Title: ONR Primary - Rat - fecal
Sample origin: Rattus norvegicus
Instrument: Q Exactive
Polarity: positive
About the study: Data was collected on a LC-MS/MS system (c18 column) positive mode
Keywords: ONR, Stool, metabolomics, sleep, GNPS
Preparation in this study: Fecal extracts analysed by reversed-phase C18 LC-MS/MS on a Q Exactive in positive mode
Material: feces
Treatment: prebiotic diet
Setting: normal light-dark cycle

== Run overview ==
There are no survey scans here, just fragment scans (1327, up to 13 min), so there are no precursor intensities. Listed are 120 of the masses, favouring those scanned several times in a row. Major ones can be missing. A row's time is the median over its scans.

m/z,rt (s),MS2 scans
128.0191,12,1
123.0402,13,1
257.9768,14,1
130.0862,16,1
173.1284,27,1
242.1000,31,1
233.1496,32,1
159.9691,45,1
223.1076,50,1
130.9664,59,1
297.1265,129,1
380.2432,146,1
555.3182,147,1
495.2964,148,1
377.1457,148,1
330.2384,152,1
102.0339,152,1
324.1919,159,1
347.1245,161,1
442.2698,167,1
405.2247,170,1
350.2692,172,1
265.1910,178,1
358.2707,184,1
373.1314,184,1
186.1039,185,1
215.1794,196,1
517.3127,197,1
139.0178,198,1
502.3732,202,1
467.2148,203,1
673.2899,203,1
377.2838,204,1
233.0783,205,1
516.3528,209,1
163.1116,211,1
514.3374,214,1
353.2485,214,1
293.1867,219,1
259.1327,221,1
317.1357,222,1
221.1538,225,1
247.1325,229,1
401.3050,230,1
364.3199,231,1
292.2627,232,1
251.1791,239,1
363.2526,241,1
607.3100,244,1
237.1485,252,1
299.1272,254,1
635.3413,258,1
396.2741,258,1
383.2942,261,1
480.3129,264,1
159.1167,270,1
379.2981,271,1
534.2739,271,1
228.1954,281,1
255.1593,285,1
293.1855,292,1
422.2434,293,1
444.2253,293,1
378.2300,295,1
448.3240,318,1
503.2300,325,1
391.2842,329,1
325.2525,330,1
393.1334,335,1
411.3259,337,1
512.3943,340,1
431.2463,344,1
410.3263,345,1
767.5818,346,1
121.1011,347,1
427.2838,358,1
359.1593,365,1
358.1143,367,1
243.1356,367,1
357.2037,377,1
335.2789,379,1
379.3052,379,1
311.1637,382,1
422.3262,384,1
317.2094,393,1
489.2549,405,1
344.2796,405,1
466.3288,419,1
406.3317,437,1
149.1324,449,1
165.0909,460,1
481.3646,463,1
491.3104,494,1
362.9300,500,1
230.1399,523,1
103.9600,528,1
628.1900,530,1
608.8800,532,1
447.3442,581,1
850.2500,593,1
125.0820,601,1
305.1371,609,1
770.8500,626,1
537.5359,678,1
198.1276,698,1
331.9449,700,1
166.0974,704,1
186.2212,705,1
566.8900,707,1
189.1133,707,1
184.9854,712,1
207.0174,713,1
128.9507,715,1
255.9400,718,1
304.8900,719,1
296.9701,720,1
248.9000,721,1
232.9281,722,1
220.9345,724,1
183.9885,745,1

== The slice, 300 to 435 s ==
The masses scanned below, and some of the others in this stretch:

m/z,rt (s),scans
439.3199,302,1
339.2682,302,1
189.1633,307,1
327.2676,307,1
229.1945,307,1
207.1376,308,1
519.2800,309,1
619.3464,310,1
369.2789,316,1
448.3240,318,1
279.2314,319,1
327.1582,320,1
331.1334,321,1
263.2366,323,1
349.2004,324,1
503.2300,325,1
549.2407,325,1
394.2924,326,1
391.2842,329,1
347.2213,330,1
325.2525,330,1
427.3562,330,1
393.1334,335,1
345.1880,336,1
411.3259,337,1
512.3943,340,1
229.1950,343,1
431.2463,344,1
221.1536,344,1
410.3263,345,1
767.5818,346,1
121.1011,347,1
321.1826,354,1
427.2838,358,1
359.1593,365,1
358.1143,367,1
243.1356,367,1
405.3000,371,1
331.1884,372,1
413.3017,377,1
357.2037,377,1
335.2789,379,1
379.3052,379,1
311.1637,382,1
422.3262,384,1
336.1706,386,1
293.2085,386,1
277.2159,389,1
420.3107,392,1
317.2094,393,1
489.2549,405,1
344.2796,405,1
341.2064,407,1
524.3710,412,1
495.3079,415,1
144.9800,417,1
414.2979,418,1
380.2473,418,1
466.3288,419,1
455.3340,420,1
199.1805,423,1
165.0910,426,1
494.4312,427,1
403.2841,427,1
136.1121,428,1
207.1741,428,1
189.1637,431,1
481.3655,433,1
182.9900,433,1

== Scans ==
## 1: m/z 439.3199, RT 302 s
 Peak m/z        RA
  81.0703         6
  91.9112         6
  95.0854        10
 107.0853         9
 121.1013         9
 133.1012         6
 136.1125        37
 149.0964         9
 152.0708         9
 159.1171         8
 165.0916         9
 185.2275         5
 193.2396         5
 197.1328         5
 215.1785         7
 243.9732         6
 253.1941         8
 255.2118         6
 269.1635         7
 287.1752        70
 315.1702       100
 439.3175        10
Best ion formula, uncertain: C27H44NaO3+. Another ion of the same compound would help confirm this. Some main peaks are unassigned, so the spectrum may be mixed.

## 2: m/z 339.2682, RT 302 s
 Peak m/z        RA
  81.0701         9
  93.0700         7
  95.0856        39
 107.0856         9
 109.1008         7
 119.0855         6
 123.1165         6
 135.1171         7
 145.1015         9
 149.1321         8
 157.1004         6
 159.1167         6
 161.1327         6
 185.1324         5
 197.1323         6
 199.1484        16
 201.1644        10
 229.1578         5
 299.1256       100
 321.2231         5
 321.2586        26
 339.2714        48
The ion is C24H35O+. This scan alone may not settle the call.

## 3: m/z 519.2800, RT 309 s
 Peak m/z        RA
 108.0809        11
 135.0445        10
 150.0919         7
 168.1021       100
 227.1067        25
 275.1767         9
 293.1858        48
Low-mass fragments fit 150.0919 C9H12NO+, 108.0809 C7H10N+.

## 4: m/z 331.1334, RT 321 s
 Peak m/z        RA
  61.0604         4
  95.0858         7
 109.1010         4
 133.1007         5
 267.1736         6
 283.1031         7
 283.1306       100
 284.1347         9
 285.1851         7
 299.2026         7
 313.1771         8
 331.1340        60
Precursor loses CH4S to 283.1306. Low-mass fragments fit 133.1007 C10H13+, 95.0858 C7H11+.

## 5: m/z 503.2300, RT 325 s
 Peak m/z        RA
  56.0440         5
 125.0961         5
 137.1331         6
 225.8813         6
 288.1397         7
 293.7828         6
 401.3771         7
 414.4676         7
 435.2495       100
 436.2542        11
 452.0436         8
Low-mass fragments fit 137.1331 C10H17+, 125.0961 C8H13O+.

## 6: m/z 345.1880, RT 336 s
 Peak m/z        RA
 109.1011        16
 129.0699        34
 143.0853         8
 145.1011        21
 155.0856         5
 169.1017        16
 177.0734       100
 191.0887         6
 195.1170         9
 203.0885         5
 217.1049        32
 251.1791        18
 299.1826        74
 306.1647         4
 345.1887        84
C21H29O2S+; most likely C21H28O2S as [M+H]+. No structure assigned. Confidence 0.87. Class: Prenol lipids.
Annotated peaks: 109.1011 C8H13+; 129.0699 C10H9+; 143.0853 C11H11+; 145.1011 C11H13+; 155.0856 C12H11+; 169.1017 C13H13+; 177.0734 C11H13S+; 191.0887 C12H15S+; 195.1170 C15H15+; 203.0885 C13H15S+; 217.1049 C14H17S+; 251.1791 C19H23+ loss of C2H6O2S; 299.1826 C20H27S+ loss of CH2O2; 345.1887 C21H29O2S+ precursor

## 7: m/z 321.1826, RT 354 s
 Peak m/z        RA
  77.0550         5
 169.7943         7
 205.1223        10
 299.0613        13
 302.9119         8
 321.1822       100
The ion is C20H26NaO2+. Another ion of the same compound would help confirm this.

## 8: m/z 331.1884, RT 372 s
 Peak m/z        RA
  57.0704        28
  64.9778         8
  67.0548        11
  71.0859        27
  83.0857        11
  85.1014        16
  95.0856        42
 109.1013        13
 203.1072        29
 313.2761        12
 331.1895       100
Best ion formula, uncertain: C18H28NaO4+. Confidence 0.77.
Chance of each structure for C18H28O4 [M+Na]+: 5-O-Methylembelin, CCCCCCCCCCCC1=C(O)C(=O)C=C(OC)C1=O, p=0.22; none of these, p=0.78
Annotated peaks: 57.0704 C4H9+; 67.0548 C5H7+; 71.0859 C5H11+; 83.0857 C6H11+; 85.1014 C6H13+; 95.0856 C7H11+; 109.1013 C8H13+; 203.1072 C13H15O2+; 331.1895 C18H28NaO4+ precursor

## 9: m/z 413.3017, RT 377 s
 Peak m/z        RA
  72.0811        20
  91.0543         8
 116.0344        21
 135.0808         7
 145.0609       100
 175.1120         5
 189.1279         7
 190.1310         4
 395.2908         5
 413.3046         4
Formula candidates: C22H41N2O5+, score 0.76. Top candidate: [M+H]+ of C22H40N2O5. Under C22H41N2O5+: peaks explained: 395.2908 C22H39N2O4+, 189.1279 C13H17O+, 175.1120 C12H15O+, 145.0609 C5H9N2O3+, 135.0808 C9H11O+, 116.0344 C4H6NO3+, 91.0543 C7H7+, 72.0811 C4H10N+.

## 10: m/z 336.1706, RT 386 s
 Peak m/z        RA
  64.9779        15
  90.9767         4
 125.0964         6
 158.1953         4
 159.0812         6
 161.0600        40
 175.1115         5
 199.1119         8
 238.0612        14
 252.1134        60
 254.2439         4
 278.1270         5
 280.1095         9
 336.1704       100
Best ion formula, uncertain: C20H22N3O2+. Confidence 0.73.
Chance of each structure for C20H21N3O2 [M+H]+: C=C(C)C(=O)c1cc(-n2nc3ccccc3n2)c(O)c(C(C)(C)C)c1, p=0.11; none of these, p=0.89
Annotated peaks: 125.0964 C8H13O+; 159.0812 C11H11O+; 161.0600 C10H9O2+; 175.1115 C12H15O+; 199.1119 C14H15O+; 238.0612 C13H8N3O2+ loss of C7H14; 252.1134 C15H14N3O+ loss of C5H8O; 336.1704 C20H22N3O2+ precursor

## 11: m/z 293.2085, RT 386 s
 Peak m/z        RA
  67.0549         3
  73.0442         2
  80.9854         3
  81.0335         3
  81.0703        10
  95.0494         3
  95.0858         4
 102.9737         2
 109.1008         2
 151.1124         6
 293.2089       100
Low-mass fragments fit 109.1008 C8H13+, 95.0858 C7H11+, 81.0703 C6H9+, 81.0335 C5H5O+, 67.0549 C5H7+.

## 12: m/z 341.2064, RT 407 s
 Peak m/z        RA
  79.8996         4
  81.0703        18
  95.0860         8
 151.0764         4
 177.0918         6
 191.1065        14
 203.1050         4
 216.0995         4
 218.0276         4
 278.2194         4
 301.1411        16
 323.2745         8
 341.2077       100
Low-mass fragments fit 95.0860 C7H11+, 81.0703 C6H9+.

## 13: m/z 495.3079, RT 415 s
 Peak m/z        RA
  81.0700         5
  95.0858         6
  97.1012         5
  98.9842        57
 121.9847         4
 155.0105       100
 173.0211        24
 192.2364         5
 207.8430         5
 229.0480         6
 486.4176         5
C24H48O8P+; most likely C24H47O8P as [M+H]+. No structure assigned. Confidence 0.97. Class: Glycerophospholipids.
Annotated peaks: 81.0700 C6H9+; 95.0858 C7H11+; 97.1012 C7H13+; 98.9842 H4O4P+; 155.0105 C3H8O5P+; 173.0211 C3H10O6P+; 229.0480 C6H14O7P+

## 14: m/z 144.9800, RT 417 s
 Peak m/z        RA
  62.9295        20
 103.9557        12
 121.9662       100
Reads as inorganic or metal-containing ion. This scan alone may not settle the call. Confidence 0.78.

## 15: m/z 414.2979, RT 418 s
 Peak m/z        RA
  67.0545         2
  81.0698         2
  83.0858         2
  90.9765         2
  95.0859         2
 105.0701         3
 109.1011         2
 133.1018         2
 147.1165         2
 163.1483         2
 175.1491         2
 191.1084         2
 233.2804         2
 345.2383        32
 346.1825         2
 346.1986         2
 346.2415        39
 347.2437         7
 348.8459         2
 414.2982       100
Low-mass fragments fit 163.1483 C12H19+, 109.1011 C8H13+, 105.0701 C8H9+.

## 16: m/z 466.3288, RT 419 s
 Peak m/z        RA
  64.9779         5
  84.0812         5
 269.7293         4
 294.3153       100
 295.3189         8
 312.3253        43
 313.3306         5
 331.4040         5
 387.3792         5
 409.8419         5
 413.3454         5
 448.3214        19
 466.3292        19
Likely the lipid LPE O-18:1 (C23H48NO6P, [M+H]+). This scan alone may not settle the call. Confidence 0.71.
Annotated peaks: 84.0812 C5H10N+; 294.3153 C20H40N+; 312.3253 C20H42NO+; 466.3292 C23H49NO6P+ precursor

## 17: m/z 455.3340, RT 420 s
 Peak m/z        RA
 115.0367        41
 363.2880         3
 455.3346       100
C24H48NaO6+; most likely C24H48O6 as [M+Na]+. No structure assigned. Confidence 1.00.
Annotated peaks: 115.0367 C3H8NaO3+; 363.2880 C21H40NaO3+ loss of C3H8O3; 455.3346 C24H48NaO6+ precursor

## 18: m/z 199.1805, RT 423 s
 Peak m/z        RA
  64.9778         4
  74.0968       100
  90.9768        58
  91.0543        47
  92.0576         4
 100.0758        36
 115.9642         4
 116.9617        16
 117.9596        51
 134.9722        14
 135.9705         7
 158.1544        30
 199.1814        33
Best ion formula, uncertain: C11H23N2O+. Confidence 0.61. Class: Organic carbonic acids and derivatives.
Chance of each structure for C11H22N2O [M+H]+: 3-cyclohexyl-1,1-diethylurea, CCN(CC)C(=O)NC1CCCCC1, p=0.49; none of these, p=0.51
Annotated peaks: 74.0968 C4H12N+; 91.0543 C7H7+; 100.0758 C5H10NO+ loss of C6H13N; 158.1544 C9H20NO+ loss of C2H3N; 199.1814 C11H23N2O+ precursor

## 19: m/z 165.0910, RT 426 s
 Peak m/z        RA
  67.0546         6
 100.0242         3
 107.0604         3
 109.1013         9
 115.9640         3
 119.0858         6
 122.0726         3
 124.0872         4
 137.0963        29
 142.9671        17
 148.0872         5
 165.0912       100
C10H13O2+; most likely C10H12O2 as [M+H]+. No structure assigned. Confidence 0.71.
Chance of each structure for C10H12O2 [M+H]+: Duroquinone, CC1=C(C)C(=O)C(C)=C(C)C1=O, p=0.37; CC1=C2CCC(C)C=C2OC1=O, p=0.04; none of these, p=0.59
Annotated peaks: 67.0546 C5H7+ loss of C5H6O2; 109.1013 C8H13+ loss of C2O2; 119.0858 C9H11+ loss of CH2O2; 122.0726 C8H10O+•; 137.0963 C9H13O+ loss of CO; 165.0912 C10H13O2+ precursor

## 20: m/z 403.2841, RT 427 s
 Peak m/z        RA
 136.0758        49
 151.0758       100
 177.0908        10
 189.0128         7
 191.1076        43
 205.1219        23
The ion is C25H39O4+. This scan alone may not settle the call. Confidence 0.98.
Annotated peaks: 151.0758 C9H11O2+; 177.0908 C11H13O2+; 191.1076 C12H15O2+; 205.1219 C13H17O2+

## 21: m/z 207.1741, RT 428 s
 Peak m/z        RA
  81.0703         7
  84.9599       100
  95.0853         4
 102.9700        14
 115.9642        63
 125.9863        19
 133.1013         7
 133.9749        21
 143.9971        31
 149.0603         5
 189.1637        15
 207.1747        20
Best ion formula, uncertain: C14H23O+. This scan alone may not settle the call. Some main peaks are unassigned, so the spectrum may be mixed.

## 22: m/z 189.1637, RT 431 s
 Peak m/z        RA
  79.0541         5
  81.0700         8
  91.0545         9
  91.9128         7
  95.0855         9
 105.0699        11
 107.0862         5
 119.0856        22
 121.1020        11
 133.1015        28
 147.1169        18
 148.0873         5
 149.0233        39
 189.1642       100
The ion is C14H21+. Confidence 1.00.
Chance of each structure for C14H22O [M+H-H2O]+: C=C(C)C1CCC2(C)CCC(O)C=C2C1, p=0.07; CC1(O)CCC2C=CCC3C(C21)C3(C)C (in silico), p=0.03; CC1=CC2(C=CC(C)O2)C(C(C)C)CC1, p=0.03; none of these, p=0.87
Annotated peaks: 79.0541 C6H7+; 81.0700 C6H9+; 91.0545 C7H7+ loss of C7H14; 95.0855 C7H11+ loss of C7H10; 105.0699 C8H9+ loss of C6H12; 107.0862 C8H11+ loss of C6H10; 119.0856 C9H11+ loss of C5H10; 121.1020 C9H13+ loss of C5H8; 133.1015 C10H13+ loss of C4H8; 147.1169 C11H15+ loss of C3H6; 189.1642 C14H21+ precursor

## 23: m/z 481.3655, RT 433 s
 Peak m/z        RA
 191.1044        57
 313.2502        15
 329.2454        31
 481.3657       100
C30H50NaO3+; most likely C30H50O3 as [M+Na]+. No structure assigned. Confidence 0.70.
Annotated peaks: 191.1044 C10H16NaO2+; 313.2502 C20H34NaO+; 329.2454 C20H34NaO2+; 481.3657 C30H50NaO3+ precursor

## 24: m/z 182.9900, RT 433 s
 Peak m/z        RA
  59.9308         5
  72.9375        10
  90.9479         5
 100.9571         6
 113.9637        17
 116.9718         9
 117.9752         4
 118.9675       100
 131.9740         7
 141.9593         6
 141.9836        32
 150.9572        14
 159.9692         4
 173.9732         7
Reads as inorganic or metal-containing ion. Confidence 0.80.

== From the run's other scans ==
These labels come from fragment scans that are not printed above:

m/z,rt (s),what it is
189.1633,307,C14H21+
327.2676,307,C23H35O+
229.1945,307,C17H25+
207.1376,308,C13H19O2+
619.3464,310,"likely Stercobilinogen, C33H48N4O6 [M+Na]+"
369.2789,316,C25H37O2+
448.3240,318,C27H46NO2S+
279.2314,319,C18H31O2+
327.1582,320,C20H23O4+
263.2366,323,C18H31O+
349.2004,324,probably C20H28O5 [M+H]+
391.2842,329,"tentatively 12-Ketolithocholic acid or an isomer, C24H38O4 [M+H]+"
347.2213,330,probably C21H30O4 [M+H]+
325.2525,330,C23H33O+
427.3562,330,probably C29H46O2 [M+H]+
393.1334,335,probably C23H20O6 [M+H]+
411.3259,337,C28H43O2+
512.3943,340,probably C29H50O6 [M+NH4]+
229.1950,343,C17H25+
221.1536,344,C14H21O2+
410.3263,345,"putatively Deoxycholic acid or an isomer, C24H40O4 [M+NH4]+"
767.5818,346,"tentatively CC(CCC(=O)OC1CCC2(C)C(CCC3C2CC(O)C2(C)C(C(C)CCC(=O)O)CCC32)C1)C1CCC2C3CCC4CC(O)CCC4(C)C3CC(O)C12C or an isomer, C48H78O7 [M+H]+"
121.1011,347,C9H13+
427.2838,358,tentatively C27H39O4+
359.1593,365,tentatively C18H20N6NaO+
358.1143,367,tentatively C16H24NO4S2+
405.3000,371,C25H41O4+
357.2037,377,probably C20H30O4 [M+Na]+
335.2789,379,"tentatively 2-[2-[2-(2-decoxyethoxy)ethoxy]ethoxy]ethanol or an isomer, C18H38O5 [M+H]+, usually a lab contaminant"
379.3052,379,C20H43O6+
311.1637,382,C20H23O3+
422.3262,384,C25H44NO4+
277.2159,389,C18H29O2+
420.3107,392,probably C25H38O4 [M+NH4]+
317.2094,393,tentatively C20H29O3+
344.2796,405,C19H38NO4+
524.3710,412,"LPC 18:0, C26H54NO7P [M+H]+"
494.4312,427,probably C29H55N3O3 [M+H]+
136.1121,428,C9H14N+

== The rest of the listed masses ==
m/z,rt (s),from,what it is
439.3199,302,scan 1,tentatively C27H44NaO3+ (the spectrum may be mixed)
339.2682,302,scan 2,probably C24H35O+
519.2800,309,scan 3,not assigned
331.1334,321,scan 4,not assigned
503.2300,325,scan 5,not assigned
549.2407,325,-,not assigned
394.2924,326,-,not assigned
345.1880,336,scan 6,probably C21H28O2S [M+H]+
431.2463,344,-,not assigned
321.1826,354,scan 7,probably C20H26NaO2+
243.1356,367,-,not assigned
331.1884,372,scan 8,tentatively C18H28NaO4+
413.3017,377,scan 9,not assigned
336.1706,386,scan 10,tentatively C20H22N3O2+
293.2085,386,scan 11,not assigned
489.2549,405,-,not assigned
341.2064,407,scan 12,not assigned
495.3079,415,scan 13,probably C24H47O8P [M+H]+
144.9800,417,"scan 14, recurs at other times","probably an inorganic or metal-containing ion (perhaps background, or a peak's tail)"
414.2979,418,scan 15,not assigned
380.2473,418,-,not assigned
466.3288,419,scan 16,"likely LPE O-18:1, C23H48NO6P [M+H]+"
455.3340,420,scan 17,probably C24H48O6 [M+Na]+
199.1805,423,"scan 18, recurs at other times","tentatively C11H23N2O+ (perhaps background, or a peak's tail)"
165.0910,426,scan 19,probably C10H12O2 [M+H]+
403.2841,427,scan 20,probably C25H39O4+
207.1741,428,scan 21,tentatively C14H23O+ (the spectrum may be mixed)
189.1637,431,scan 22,C14H21+
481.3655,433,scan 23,probably C30H50O3 [M+Na]+
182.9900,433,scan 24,probably an inorganic or metal-containing ion